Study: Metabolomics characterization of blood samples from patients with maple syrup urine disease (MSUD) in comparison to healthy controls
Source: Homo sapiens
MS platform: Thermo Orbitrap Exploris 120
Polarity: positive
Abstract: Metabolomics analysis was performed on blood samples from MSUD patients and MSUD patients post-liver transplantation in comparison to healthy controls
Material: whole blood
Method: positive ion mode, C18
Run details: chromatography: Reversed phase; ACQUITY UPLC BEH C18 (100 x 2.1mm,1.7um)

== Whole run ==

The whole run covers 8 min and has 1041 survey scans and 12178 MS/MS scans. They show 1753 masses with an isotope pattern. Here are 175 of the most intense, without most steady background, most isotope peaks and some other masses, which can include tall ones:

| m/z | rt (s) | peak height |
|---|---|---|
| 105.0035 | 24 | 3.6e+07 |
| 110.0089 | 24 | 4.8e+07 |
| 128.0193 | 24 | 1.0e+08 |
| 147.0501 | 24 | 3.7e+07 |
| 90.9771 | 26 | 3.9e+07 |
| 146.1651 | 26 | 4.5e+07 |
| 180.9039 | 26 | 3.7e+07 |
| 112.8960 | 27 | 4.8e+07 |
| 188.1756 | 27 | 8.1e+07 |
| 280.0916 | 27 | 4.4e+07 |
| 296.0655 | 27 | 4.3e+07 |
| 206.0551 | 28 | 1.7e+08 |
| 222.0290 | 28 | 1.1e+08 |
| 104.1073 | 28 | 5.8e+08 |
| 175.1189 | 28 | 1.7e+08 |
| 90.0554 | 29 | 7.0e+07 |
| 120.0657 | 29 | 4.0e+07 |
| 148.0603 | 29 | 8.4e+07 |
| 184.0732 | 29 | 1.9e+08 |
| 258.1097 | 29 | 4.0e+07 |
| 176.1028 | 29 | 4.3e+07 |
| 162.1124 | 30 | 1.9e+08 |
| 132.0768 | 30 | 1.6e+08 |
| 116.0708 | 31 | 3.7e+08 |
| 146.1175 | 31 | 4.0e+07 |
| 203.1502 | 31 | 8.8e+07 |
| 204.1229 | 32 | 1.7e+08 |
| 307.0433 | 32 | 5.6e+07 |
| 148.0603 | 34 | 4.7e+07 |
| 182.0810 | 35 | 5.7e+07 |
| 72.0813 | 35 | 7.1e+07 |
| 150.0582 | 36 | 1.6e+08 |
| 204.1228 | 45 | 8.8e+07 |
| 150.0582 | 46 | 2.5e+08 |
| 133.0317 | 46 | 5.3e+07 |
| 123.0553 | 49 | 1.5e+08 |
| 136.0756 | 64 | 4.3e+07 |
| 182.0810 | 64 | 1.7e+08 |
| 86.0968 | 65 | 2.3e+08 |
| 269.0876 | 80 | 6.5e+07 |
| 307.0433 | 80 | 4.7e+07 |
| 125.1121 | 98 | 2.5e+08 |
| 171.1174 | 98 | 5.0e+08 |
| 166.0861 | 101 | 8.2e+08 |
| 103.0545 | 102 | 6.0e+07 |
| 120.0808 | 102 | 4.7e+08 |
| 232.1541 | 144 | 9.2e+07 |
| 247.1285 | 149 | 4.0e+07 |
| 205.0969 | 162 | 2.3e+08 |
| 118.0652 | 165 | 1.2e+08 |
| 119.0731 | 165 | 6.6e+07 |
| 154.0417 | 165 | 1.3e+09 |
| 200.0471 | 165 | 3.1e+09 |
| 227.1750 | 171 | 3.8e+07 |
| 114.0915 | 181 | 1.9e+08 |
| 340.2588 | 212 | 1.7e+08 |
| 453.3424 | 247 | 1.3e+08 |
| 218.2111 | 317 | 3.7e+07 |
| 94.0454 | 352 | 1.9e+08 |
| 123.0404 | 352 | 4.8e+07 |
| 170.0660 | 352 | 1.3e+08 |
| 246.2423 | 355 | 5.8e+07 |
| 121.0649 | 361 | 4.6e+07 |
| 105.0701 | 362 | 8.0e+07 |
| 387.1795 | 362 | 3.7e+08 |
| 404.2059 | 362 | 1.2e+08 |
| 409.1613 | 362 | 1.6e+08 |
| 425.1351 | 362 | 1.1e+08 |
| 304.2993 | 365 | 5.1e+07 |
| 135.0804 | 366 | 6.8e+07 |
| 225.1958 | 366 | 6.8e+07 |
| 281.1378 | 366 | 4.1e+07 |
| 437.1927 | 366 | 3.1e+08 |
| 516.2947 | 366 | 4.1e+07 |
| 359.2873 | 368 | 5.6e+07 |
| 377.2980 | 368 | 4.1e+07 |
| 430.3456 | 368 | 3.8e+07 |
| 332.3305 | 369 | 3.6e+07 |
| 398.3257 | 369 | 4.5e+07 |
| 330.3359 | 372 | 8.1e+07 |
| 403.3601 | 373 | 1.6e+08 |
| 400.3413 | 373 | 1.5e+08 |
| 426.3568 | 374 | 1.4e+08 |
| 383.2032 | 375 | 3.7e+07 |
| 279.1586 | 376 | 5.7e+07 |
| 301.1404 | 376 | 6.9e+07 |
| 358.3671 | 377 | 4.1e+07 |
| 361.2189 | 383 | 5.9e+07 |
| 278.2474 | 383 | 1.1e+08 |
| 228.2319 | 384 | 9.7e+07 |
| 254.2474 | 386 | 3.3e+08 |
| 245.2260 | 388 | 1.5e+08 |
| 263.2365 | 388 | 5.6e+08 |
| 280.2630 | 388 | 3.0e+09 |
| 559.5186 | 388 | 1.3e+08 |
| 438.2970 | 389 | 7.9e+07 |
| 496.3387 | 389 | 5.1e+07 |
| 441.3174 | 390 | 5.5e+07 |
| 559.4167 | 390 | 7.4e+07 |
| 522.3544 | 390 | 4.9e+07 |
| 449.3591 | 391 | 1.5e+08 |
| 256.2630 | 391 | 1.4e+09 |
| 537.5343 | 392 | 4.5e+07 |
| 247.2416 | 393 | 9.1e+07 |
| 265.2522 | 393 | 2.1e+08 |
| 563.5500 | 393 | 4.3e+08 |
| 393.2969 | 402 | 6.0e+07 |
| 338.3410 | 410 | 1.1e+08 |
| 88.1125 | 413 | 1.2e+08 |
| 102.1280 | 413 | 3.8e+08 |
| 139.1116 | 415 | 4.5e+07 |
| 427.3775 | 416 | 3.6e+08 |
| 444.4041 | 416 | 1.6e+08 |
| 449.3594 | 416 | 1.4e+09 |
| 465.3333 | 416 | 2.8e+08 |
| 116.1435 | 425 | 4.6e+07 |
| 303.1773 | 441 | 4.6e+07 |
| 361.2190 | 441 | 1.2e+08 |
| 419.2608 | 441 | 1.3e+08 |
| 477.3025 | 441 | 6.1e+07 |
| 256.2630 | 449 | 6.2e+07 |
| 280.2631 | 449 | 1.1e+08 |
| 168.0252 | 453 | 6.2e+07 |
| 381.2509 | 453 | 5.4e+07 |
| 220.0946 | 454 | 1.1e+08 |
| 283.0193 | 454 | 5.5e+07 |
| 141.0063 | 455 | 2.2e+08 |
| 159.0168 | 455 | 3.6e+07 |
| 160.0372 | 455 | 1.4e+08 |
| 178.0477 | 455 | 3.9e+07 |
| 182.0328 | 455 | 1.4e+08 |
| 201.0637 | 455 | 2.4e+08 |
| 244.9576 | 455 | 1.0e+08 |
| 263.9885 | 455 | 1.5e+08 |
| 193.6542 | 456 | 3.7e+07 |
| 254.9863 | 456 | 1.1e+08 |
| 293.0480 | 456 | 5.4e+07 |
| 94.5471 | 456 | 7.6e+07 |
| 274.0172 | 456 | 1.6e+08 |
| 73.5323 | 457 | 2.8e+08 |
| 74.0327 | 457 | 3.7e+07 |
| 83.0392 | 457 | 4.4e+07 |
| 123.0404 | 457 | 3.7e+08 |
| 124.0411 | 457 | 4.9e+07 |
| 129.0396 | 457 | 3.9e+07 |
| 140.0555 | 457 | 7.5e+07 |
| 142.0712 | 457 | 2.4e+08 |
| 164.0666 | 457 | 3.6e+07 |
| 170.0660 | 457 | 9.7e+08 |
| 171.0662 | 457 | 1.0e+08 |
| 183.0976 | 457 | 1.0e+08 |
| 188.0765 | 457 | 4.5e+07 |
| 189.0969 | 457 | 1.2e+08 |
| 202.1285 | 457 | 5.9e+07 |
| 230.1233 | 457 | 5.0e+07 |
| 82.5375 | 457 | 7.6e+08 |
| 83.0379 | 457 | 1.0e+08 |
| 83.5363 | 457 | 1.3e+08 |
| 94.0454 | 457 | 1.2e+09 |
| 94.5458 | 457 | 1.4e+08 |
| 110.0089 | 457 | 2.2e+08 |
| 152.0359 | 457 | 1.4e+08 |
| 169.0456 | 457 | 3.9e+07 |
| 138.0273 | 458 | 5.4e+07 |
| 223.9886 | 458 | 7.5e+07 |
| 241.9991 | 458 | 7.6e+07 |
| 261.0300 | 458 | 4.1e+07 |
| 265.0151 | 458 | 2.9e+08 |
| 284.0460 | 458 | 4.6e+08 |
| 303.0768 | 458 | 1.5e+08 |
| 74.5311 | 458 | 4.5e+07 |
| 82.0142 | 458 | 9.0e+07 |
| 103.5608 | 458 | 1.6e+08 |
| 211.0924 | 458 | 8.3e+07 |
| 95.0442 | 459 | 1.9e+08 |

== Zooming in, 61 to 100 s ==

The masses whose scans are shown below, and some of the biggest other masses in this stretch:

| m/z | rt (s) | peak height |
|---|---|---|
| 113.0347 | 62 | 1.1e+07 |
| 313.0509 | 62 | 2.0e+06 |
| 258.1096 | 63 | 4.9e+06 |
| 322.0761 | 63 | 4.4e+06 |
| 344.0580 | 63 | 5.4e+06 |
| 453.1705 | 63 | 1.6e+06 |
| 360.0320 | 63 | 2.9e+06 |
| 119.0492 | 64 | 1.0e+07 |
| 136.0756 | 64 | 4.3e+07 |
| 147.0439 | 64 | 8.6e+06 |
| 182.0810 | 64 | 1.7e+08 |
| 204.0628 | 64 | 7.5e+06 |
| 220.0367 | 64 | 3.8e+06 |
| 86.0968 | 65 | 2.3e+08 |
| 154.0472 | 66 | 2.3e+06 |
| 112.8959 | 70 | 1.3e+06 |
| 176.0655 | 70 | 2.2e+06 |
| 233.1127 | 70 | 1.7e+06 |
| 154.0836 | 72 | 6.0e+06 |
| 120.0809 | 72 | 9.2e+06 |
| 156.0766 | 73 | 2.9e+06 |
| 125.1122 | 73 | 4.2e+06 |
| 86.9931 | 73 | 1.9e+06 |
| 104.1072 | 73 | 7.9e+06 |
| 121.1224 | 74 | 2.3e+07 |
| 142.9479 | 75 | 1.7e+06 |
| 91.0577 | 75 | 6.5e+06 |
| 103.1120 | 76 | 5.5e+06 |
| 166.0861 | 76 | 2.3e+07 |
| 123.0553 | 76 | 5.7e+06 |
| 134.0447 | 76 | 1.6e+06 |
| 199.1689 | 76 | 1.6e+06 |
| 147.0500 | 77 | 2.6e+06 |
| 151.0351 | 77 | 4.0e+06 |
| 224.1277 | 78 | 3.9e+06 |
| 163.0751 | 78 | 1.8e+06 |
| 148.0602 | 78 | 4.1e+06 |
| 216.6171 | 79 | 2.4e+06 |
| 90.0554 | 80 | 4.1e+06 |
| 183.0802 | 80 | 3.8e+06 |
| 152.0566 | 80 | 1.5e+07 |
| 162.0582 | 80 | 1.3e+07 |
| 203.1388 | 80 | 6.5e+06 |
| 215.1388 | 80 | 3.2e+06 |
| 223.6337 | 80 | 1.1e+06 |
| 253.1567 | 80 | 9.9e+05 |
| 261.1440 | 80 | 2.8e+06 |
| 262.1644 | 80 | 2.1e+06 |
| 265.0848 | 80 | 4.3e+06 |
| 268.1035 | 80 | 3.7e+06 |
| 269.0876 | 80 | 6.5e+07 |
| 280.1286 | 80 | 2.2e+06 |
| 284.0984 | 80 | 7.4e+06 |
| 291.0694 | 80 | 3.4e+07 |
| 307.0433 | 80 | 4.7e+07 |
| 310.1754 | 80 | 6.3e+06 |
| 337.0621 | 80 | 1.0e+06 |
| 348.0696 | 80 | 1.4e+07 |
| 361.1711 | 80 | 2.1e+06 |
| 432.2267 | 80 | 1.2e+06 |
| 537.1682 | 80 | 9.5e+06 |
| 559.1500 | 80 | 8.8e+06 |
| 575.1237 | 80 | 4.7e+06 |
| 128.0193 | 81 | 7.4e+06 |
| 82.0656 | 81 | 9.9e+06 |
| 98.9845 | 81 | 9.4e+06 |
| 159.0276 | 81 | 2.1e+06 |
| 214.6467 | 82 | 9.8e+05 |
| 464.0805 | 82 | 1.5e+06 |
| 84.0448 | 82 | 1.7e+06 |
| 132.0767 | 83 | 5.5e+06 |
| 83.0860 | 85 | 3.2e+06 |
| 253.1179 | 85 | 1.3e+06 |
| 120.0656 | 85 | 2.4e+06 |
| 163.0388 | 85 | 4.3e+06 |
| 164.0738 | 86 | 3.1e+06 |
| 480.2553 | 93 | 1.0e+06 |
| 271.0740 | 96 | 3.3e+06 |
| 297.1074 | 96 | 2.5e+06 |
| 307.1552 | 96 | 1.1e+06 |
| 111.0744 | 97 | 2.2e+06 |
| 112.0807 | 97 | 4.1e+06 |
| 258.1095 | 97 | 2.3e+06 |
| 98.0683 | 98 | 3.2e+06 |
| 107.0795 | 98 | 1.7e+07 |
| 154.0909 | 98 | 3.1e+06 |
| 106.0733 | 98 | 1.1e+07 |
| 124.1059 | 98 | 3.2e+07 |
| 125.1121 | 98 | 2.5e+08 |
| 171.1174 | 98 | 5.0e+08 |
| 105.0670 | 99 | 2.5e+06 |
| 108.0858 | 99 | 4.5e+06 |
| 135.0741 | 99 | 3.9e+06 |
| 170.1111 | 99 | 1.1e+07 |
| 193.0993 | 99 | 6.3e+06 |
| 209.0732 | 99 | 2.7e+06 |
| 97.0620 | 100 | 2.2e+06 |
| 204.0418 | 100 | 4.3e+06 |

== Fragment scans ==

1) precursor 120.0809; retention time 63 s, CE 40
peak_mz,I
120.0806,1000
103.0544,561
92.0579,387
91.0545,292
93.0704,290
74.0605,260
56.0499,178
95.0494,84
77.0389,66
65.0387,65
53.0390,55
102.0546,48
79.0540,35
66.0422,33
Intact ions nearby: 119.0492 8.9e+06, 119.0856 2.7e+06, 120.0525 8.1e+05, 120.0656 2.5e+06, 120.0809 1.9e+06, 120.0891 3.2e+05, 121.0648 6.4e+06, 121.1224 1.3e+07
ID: Ion formula C8H10N+; adduct and structure open.
Annotated peaks: 53.0390: C4H5+ (loss of C4H5N); 56.0499: C3H6N+ (loss of C5H4); 65.0387: C5H5+ (loss of C3H5N); 77.0389: C6H5+ (loss of C2H5N); 79.0540: C6H7+ (loss of C2H3N); 91.0545: C7H7+ (loss of CH3N); 93.0704: C7H9+ (loss of HCN); 103.0544: C8H7+ (loss of NH3); 120.0806: C8H10N+ precursor

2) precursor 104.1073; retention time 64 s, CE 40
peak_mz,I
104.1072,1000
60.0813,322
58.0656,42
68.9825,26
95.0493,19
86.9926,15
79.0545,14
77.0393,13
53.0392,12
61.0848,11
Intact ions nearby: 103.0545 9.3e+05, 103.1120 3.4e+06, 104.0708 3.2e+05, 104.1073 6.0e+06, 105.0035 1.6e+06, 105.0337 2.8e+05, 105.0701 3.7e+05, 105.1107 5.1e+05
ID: Ion formula C5H14NO+; adduct and structure open. Possibly formed in the source.
Annotated peaks: 58.0656: C3H8N+ (loss of C2H6O); 60.0813: C3H10N+ (loss of C2H4O); 104.1072: C5H14NO+ precursor

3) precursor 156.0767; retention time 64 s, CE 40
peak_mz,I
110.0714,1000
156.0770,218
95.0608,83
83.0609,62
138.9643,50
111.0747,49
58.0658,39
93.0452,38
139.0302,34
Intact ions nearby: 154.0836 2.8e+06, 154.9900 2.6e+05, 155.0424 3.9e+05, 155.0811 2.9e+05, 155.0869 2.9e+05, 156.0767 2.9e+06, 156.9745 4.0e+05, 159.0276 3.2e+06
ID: histidine, C6H9N3O2, [M+H]+, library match (level 2). SMILES NC(Cc1cnc[nH]1)C(=O)O A positional isomer or stereoisomer could give the same spectrum.
Annotated peaks: 83.0609: C4H7N2+ (*Cc1cnc[nH]1); 93.0452: C5H5N2+ (loss of CH5NO2); 95.0608: C5H7N2+ (loss of CH3NO2); 110.0714: C5H8N3+ histidine immonium; 156.0770: C6H10N3O2+ precursor

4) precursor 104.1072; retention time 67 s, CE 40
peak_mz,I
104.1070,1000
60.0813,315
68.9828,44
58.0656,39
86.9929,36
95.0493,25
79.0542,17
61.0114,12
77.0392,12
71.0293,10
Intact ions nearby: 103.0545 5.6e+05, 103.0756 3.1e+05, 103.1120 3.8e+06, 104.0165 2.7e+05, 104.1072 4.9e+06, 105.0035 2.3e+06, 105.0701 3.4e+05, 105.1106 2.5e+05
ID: Ion formula C5H14NO+; adduct and structure open. Possibly formed in the source.
Annotated peaks: 58.0656: C3H8N+ (loss of C2H6O); 60.0813: C3H10N+ (loss of C2H4O); 104.1070: C5H14NO+ precursor

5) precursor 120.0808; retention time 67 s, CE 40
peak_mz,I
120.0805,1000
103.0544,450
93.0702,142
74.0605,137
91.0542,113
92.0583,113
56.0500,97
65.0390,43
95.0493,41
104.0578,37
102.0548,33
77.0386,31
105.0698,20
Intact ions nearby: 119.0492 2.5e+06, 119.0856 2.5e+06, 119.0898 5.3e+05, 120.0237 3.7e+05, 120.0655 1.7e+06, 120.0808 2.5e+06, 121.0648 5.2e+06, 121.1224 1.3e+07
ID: Ion formula C8H10N+; adduct and structure open. Possibly formed in the source.
Annotated peaks: 56.0500: C3H6N+ (loss of C5H4); 65.0390: C5H5+ (loss of C3H5N); 77.0386: C6H5+ (loss of C2H5N); 91.0542: C7H7+ (loss of CH3N); 93.0702: C7H9+ (loss of HCN); 103.0544: C8H7+ (loss of NH3); 120.0805: C8H10N+ precursor

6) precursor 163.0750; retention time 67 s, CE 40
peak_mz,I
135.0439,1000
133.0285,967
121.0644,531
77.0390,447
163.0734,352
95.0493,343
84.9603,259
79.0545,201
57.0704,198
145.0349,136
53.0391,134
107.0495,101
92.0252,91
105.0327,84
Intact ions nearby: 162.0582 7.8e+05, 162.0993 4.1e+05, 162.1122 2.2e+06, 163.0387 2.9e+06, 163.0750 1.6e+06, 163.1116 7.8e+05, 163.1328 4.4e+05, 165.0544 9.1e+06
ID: Ion formula C10H11O2+; adduct and structure open.
Annotated peaks: 53.0391: C4H5+; 77.0390: C6H5+ (loss of C4H6O2); 79.0545: C6H7+ (loss of C4H4O2); 95.0493: C6H7O+ (loss of C4H4O); 105.0327: C7H5O+ (loss of C3H6O); 107.0495: C7H7O+ (loss of C3H4O); 121.0644: C8H9O+ (loss of C2H2O); 133.0285: C8H5O2+ (loss of C2H6); 135.0439: C8H7O2+ (loss of C2H4)
Structure candidates for C10H12O3 [M+H-H2O]+, most likely first: Ethyl 4-methoxybenzoate, CCOC(=O)c1ccc(OC)cc1 (20%); none of these (80%)

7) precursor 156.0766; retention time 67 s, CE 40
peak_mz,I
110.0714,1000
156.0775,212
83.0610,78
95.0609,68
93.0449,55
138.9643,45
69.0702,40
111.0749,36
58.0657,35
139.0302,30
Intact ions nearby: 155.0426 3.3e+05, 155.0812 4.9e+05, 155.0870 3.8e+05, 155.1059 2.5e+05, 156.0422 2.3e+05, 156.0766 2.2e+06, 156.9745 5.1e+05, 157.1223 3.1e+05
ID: histidine, C6H9N3O2, [M+H]+, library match (level 2). SMILES NC(Cc1cnc[nH]1)C(=O)O.
Annotated peaks: 83.0610: C4H7N2+ (*Cc1cnc[nH]1); 93.0449: C5H5N2+ (loss of CH5NO2); 95.0609: C5H7N2+ (loss of CH3NO2); 110.0714: C5H8N3+ histidine immonium; 156.0775: C6H10N3O2+ precursor

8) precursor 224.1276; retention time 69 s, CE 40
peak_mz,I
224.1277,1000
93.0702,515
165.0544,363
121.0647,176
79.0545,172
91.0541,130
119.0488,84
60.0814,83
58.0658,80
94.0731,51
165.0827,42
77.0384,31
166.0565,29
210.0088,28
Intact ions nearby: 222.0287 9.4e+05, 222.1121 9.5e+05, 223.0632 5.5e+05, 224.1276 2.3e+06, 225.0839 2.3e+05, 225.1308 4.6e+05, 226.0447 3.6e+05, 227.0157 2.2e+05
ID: Ion formula C12H18NO3+; adduct and structure open.
Annotated peaks: 58.0658: C3H8N+; 60.0814: C3H10N+; 77.0384: C6H5+; 79.0545: C6H7+; 91.0541: C7H7+; 93.0702: C7H9+; 119.0488: C8H7O+; 121.0647: C8H9O+; 165.0544: C9H9O3+ (loss of C3H9N); 224.1277: C12H18NO3+ precursor
Structure candidates for C12H18NO3 [M]+, most likely first: tyrosine betaine, C[N+](C)(C)C(Cc1ccc(O)cc1)C(=O)O (10%); C[N+](C)(C)CC(OC(=O)O)c1ccccc1 (in silico) (5%); none of these (85%)

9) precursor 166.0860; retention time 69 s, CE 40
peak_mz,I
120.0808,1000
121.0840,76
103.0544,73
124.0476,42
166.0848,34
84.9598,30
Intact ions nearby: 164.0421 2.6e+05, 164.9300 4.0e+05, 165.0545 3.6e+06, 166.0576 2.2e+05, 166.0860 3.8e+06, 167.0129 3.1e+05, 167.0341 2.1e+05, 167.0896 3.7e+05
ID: C9H11NO2, seen as [M+H]+. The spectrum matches Phenylalanine, NC(Cc1ccccc1)C(=O)O (MSI level 2).
Annotated peaks: 103.0544: C8H7+ (loss of CH5NO2); 120.0808: C8H10N+ (loss of CH2O2); 166.0848: C9H12NO2+ precursor

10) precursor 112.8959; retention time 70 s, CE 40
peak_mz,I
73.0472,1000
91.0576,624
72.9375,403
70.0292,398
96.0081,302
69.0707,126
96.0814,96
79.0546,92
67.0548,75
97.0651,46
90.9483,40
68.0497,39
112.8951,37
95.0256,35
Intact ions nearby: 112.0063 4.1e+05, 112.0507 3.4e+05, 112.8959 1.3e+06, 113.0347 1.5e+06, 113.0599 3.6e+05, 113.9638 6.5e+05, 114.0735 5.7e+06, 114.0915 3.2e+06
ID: Not annotated. The spectrum may be mixed.

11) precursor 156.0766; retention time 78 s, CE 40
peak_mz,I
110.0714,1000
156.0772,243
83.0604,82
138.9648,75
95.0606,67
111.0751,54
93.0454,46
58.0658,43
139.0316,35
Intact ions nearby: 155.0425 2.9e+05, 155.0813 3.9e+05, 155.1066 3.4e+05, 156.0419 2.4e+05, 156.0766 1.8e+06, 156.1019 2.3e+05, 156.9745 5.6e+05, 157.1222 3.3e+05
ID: Likely histidine, NC(Cc1c[nH]cn1)C(=O)O (C6H9N3O2, [M+H]+).
Annotated peaks: 58.0658: C3H8N+ (loss of C3H2N2O2); 83.0604: C4H7N2+ (*Cc1c[nH]cn1); 93.0454: C5H5N2+ (loss of CH5NO2); 95.0606: C5H7N2+ (loss of CH3NO2); 110.0714: C5H8N3+ histidine immonium; 156.0772: C6H10N3O2+ precursor
Structure candidates for C6H9N3O2 [M+H]+, most likely first: histidine, NC(Cc1c[nH]cn1)C(=O)O (89%); none of these (11%)

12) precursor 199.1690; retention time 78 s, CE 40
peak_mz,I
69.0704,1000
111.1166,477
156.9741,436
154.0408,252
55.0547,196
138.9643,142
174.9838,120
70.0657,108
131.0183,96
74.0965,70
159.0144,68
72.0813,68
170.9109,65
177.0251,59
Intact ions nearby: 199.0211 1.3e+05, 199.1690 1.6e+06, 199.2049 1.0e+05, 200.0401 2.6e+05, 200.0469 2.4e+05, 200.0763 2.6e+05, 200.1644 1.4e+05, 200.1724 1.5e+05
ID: Low-mass fragments fit 111.1166 C8H15+, 69.0704 C5H9+, 55.0547 C4H7+.

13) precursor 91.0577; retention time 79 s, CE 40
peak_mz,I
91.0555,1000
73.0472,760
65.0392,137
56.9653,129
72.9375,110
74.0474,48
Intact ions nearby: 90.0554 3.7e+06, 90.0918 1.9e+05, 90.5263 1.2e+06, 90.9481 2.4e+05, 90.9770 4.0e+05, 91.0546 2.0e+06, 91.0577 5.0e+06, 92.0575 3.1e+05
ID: Likely siloxane background ion.

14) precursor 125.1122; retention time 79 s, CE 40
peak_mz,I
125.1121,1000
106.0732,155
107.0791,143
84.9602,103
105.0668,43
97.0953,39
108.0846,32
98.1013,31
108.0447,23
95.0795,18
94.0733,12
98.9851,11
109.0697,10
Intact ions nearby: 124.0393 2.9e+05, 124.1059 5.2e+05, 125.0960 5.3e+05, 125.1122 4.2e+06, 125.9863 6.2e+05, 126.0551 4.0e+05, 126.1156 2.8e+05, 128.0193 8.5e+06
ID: Neutral losses: HCN to 98.1013.

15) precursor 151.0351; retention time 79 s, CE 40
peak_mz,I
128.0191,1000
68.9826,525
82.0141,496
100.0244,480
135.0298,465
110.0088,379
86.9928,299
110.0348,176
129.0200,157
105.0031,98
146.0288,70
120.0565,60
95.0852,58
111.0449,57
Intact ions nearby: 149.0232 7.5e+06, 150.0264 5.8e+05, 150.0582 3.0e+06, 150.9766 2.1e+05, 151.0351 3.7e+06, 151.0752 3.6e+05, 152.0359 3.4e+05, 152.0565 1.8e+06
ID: Likely magnesium adduct ion: MgC5H7N2O2+.

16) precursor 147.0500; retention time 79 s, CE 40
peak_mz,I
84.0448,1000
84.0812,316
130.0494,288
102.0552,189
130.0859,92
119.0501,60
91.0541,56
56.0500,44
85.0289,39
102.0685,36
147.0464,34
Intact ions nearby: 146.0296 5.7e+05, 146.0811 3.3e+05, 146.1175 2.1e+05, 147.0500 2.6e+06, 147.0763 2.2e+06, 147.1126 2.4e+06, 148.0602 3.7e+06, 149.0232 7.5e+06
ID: Unknown. The spectrum may be mixed.

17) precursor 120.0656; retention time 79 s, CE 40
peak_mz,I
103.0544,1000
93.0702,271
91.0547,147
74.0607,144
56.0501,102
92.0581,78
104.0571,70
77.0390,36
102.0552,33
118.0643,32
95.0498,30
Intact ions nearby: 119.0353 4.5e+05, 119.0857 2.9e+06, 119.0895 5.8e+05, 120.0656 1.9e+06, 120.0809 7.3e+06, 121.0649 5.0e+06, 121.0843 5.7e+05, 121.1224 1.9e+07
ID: Ion formula C4H10NO3+; adduct and structure open. The spectrum may be mixed.

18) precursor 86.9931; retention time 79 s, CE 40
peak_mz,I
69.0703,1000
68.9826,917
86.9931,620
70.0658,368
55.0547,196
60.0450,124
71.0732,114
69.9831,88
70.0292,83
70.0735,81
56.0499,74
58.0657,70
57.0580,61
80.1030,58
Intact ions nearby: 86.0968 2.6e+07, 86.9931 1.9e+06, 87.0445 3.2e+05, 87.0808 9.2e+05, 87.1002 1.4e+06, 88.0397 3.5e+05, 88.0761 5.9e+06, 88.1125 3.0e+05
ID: Neutral losses: H2O to 68.9826. The spectrum may be mixed.

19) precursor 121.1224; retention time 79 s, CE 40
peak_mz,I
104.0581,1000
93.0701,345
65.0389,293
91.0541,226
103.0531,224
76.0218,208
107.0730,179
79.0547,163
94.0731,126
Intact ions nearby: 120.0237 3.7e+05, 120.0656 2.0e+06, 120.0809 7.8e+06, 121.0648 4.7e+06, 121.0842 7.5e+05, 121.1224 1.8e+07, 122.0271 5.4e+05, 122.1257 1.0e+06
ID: No confident match or formula.

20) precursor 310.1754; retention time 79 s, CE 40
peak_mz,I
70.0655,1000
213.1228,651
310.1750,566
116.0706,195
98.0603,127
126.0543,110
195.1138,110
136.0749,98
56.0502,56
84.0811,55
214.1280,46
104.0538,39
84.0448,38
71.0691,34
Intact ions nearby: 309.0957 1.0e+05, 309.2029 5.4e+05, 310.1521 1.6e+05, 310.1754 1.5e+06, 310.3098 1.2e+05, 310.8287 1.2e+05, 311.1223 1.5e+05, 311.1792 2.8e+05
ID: Likely Pro-Pro-Pro, O=C(O)C1CCCN1C(=O)C1CCCN1C(=O)C1CCCN1 or a close isomer (C15H23N3O4, [M+H]+).
Annotated peaks: 56.0502: C3H6N+; 70.0655: C4H8N+; 84.0811: C5H10N+; 98.0603: C5H8NO+; 116.0706: C5H10NO2+; 126.0543: C6H8NO2+; 136.0749: C8H10NO+; 195.1138: C10H15N2O2+; 213.1228: C10H17N2O3+ (loss of C5H7NO); 310.1750: C15H24N3O4+ precursor

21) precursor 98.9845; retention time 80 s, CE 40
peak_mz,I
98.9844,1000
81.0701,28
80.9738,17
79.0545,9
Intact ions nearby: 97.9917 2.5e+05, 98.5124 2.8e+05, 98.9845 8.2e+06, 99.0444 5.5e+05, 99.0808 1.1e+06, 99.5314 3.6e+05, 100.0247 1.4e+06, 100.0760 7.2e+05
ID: Ion formula H4O4P+; adduct and structure open. Possibly formed in the source.

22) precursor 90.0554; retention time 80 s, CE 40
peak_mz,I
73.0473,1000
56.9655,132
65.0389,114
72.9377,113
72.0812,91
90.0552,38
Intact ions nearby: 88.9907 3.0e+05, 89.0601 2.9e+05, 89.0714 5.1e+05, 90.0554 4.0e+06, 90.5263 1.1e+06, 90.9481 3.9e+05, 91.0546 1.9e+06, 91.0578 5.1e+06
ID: Likely siloxane background ion.

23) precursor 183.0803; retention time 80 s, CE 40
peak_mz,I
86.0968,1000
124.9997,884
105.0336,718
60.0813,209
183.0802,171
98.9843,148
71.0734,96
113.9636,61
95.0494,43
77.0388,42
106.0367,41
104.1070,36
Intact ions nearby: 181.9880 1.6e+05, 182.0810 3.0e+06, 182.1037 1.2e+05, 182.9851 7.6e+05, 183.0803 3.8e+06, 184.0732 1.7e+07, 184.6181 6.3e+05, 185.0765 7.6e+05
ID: Neutral losses: C6H6 to 105.0336. Low-mass fragments fit 86.0968 C5H12N+, 60.0813 C3H10N+.

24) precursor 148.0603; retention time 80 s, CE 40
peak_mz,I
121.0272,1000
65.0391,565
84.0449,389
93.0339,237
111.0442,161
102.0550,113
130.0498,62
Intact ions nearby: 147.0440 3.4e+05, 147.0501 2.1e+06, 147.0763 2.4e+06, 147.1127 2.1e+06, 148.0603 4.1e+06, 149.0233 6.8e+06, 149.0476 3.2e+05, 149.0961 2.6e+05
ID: Ion formula C5H10NO4+; adduct and structure open. Much of the strong signal is not assigned to this ion.

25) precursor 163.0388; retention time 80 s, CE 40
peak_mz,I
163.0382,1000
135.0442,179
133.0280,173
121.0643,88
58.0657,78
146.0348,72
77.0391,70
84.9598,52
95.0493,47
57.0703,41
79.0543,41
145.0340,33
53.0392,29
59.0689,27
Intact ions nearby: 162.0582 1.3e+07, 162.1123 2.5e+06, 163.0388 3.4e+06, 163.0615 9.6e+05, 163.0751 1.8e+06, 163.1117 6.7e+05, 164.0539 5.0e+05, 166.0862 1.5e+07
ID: Likely formula C9H6O3 ([M+H]+, ion C9H7O3+). The spectrum may be mixed.
Annotated peaks: 77.0391: C6H5+ (loss of C3H2O3); 79.0543: C6H7+ (loss of C3O3); 133.0280: C8H5O2+ (loss of CH2O); 135.0442: C8H7O2+ (loss of CO); 163.0382: C9H7O3+ precursor
Structure candidates, most likely first: 4-Methylphthalic anhydride, Cc1ccc2c(c1)C(=O)OC2=O as [M+H]+ (8%); 3-Methylphthalic anhydride, Cc1cccc2c1C(=O)OC2=O as [M+H]+ (5%); 3-hydroxy-4-methoxy-3H-2-benzofuran-1-one, COc1cccc2c1C(O)OC2=O as [M+H-H2O]+ (5%); none of these (82%)

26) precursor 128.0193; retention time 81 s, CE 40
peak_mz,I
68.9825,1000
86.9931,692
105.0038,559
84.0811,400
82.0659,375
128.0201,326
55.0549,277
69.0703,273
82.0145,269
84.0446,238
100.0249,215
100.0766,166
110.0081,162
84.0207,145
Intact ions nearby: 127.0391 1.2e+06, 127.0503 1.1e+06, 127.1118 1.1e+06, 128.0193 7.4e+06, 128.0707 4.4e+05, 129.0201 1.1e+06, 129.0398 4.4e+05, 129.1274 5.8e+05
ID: Likely magnesium adduct ion: MgC3H6NO3+.

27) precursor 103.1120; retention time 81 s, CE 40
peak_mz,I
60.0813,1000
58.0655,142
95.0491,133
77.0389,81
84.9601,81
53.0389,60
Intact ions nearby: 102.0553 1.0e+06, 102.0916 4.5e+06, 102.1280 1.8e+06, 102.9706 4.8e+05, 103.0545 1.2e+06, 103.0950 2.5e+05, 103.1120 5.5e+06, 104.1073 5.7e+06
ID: Best ion formula, uncertain: C6H15O+. This ion alone may not settle the call. Much of the strong signal is not assigned to this ion.

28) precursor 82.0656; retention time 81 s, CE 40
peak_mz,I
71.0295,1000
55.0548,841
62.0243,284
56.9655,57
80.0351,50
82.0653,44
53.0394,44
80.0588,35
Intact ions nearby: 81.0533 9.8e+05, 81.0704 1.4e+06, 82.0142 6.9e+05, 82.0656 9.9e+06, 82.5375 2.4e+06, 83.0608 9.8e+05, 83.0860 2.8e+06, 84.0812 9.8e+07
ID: Neutral losses: HCN to 55.0548. Low-mass fragments fit 55.0548 C4H7+.

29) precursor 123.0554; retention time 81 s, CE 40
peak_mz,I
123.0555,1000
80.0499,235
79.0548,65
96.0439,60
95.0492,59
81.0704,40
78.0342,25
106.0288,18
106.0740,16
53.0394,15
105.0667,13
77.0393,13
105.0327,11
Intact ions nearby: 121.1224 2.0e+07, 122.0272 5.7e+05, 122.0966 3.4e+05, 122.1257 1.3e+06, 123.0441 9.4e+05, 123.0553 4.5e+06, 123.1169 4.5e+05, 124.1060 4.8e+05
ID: Tentatively Nicotinamide, NC(=O)c1cccnc1 (C6H6N2O, [M+H]+).
Annotated peaks: 53.0394: C4H5+ (loss of C2H2N2O); 78.0342: C5H4N+ (loss of CH3NO); 80.0499: C5H6N+ (loss of HNCO); 96.0439: C5H6NO+ (loss of HCN); 106.0288: C6H4NO+ (loss of NH3); 123.0555: C6H7N2O+ precursor
Structure candidates for C6H6N2O [M+H]+, most likely first: Nicotinamide, NC(=O)c1cccnc1 (63%); none of these (37%)

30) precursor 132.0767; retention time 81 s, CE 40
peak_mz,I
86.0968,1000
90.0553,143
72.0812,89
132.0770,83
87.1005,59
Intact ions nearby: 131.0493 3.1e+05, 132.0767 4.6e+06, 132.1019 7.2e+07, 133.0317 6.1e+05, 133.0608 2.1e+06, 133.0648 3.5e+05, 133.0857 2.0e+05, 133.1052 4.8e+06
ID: Ion formula C4H10N3O2+; adduct and structure open. Much of the strong signal is not assigned to this ion. The spectrum may be mixed.

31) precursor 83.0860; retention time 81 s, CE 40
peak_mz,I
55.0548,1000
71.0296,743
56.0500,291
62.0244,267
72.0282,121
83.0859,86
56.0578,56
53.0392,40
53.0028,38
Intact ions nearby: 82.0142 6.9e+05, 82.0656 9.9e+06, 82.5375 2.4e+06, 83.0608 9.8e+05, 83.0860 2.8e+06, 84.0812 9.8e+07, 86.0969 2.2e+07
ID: Neutral losses: C2H4 to 55.0548. Low-mass fragments fit 55.0548 C4H7+. The spectrum may be mixed.

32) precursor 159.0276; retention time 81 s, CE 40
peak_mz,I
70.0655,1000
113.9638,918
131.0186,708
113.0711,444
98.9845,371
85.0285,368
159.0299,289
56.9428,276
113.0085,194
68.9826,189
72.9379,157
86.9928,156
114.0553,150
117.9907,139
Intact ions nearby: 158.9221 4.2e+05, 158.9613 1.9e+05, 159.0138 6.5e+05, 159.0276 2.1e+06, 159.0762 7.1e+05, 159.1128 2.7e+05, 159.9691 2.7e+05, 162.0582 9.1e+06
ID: Ion formula C5H4N4NaO+; adduct and structure open. Possibly formed in the source. Much of the strong signal is not assigned to this ion. The spectrum may be mixed.

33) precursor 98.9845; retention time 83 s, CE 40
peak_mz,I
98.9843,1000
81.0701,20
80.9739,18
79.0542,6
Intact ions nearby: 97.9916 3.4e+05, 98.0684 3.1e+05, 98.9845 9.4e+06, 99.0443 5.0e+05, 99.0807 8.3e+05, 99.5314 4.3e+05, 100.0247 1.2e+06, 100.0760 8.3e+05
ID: Ion formula H4O4P+; adduct and structure open. Possibly formed in the source.

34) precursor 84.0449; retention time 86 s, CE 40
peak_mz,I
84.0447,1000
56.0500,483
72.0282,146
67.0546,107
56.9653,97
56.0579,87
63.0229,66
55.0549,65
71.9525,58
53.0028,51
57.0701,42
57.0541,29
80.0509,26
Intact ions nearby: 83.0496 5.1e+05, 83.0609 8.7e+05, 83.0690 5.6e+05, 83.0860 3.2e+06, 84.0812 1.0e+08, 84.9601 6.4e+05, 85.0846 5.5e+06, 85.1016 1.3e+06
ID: Likely formula C4H5NO ([M+H]+, ion C4H6NO+). The spectrum may be mixed.

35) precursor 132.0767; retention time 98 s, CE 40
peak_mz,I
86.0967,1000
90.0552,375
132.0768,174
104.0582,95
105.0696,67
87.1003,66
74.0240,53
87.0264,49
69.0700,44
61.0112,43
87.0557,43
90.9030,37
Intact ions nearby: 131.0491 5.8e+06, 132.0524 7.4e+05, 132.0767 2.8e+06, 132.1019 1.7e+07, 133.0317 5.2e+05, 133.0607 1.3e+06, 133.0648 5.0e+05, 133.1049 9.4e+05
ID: Ion formula C4H10N3O2+; adduct and structure open. Much of the strong signal is not assigned to this ion. The spectrum may be mixed.

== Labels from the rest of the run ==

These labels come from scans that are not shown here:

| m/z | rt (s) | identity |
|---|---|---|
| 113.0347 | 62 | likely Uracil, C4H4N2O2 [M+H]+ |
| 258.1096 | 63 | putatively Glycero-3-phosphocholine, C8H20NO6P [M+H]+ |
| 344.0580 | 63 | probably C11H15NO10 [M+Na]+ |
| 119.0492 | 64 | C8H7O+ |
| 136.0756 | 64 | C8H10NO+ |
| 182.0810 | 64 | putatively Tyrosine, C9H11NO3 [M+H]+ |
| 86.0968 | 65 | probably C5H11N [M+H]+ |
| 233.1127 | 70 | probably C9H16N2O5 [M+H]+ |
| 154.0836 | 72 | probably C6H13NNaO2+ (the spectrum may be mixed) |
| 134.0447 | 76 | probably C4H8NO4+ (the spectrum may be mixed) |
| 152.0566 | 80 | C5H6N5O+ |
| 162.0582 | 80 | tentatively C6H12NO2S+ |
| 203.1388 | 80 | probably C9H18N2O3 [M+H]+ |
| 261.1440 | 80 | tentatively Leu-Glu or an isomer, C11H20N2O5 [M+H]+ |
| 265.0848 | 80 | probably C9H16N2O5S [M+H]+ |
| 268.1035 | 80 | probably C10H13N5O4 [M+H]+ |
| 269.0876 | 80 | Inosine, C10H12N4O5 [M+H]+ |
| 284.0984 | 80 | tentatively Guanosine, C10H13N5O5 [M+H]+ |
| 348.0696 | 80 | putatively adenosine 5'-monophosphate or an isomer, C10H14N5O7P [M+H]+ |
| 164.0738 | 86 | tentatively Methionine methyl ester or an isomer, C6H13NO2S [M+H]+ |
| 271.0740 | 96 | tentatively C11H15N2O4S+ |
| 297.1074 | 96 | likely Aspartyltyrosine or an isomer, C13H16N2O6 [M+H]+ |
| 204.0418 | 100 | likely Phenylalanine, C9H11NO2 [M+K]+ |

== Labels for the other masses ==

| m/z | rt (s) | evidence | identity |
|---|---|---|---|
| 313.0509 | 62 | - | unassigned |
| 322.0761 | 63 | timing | probably [M+H]+ of the molecule that gives 344.0580 (C11H15NO10) |
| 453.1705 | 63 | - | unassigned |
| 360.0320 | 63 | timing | probably [M+K]+ of the molecule that gives 344.0580 (C11H15NO10) |
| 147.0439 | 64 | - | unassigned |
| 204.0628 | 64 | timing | probably [M+Na]+ of the molecule that gives 182.0810 (putatively Tyrosine) |
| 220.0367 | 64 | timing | probably [M+K]+ of the molecule that gives 182.0810 (putatively Tyrosine) |
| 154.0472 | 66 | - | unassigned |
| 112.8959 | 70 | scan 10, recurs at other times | unassigned (perhaps background, or a peak's tail) |
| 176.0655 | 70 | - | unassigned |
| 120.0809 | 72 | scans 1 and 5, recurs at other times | C8H10N+ (perhaps background, or a peak's tail) |
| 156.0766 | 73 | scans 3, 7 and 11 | putatively histidine, C6H9N3O2 [M+H]+ |
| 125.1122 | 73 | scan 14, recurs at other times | unassigned (perhaps background, or a peak's tail) |
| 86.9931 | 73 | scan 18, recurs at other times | unassigned (perhaps background, or a peak's tail) |
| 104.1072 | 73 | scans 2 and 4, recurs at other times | C5H14NO+ (perhaps background, or a peak's tail) |
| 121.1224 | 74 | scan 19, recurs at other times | unassigned (perhaps background, or a peak's tail) |
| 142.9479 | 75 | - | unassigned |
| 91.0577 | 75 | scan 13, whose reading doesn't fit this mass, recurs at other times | unassigned (perhaps background, or a peak's tail) |
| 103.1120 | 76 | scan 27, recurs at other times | tentatively C6H15O+ (the spectrum may be mixed) (perhaps background, or a peak's tail) |
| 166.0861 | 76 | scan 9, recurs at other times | putatively Phenylalanine, C9H11NO2 [M+H]+ (perhaps background, or a peak's tail) |
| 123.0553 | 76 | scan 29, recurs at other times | tentatively Nicotinamide, C6H6N2O [M+H]+ (perhaps background, or a peak's tail) |
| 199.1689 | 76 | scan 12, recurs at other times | unassigned (perhaps background, or a peak's tail) |
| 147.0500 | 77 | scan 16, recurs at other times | unassigned (perhaps background, or a peak's tail) |
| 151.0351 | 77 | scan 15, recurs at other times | probably a magnesium adduct ion (perhaps background, or a peak's tail) |
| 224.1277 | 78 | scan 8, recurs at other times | C12H18NO3+ (perhaps background, or a peak's tail) |
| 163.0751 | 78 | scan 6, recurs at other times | C10H11O2+ (perhaps background, or a peak's tail) |
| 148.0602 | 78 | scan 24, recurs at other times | probably C5H10NO4+ (the spectrum may be mixed) (perhaps background, or a peak's tail) |
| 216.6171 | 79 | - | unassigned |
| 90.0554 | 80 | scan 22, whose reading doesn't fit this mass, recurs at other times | unassigned (perhaps background, or a peak's tail) |
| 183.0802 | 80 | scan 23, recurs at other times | unassigned (perhaps background, or a peak's tail) |
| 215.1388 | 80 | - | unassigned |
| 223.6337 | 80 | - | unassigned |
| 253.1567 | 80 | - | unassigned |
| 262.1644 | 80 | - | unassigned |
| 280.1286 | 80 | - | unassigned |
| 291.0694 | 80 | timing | probably [M+Na]+ of the molecule that gives 269.0876 (Inosine) |
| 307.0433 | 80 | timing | probably [M+K]+ of the molecule that gives 269.0876 (Inosine) |
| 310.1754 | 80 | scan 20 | likely Pro-Pro-Pro or an isomer, C15H23N3O4 [M+H]+ |
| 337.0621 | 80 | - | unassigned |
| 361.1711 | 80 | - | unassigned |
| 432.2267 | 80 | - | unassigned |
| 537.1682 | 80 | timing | probably [2M+H]+ of the molecule that gives 269.0876 (Inosine) |
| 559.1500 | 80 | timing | probably [2M+Na]+ of the molecule that gives 269.0876 (Inosine) |
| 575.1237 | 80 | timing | probably [2M+K]+ of the molecule that gives 269.0876 (Inosine) |
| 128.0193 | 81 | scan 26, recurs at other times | probably a magnesium adduct ion (perhaps background, or a peak's tail) |
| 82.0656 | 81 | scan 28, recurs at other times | unassigned (perhaps background, or a peak's tail) |
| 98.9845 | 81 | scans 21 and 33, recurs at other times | probably H4O4P+ (perhaps background, or a peak's tail) |
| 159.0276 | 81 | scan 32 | probably C5H4N4NaO+ (the spectrum may be mixed) |
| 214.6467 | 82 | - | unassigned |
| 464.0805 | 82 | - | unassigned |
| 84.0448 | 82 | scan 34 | probably C4H5NO [M+H]+ (the spectrum may be mixed) |
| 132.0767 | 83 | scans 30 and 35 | probably C4H10N3O2+ (the spectrum may be mixed) |
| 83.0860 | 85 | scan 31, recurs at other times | unassigned (perhaps background, or a peak's tail) |
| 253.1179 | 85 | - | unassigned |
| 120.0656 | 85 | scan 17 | probably C4H10NO3+ (the spectrum may be mixed) |
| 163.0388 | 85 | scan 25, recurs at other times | probably C9H6O3 [M+H]+ (the spectrum may be mixed) (perhaps background, or a peak's tail) |
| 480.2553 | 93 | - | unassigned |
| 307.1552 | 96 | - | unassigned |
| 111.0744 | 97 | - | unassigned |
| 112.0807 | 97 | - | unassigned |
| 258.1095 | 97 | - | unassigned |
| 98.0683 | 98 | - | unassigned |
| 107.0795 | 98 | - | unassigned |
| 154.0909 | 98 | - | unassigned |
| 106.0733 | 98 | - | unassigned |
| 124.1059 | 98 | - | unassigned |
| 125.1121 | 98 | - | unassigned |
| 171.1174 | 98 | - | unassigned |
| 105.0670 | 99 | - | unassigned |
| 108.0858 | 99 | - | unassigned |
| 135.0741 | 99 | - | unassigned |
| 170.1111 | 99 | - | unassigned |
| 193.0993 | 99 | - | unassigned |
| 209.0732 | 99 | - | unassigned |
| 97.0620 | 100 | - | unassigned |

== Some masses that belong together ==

- At 63 s, 3 masses probably come from one molecule, C11H15NO10: 344.0580 [M+Na]+, 322.0761 [M+H]+ and 360.0320 [M+K]+.
- At 64 s, 3 masses probably come from one molecule, putatively Tyrosine (C9H11NO3): 182.0810 [M+H]+, 204.0628 [M+Na]+ and 220.0367 [M+K]+.
- At 80 s, 6 masses probably come from one molecule, Inosine (C10H12N4O5): 269.0876 [M+H]+, 291.0694 [M+Na]+, 307.0433 [M+K]+, 537.1682 [2M+H]+, 559.1500 [2M+Na]+ and 575.1237 [2M+K]+.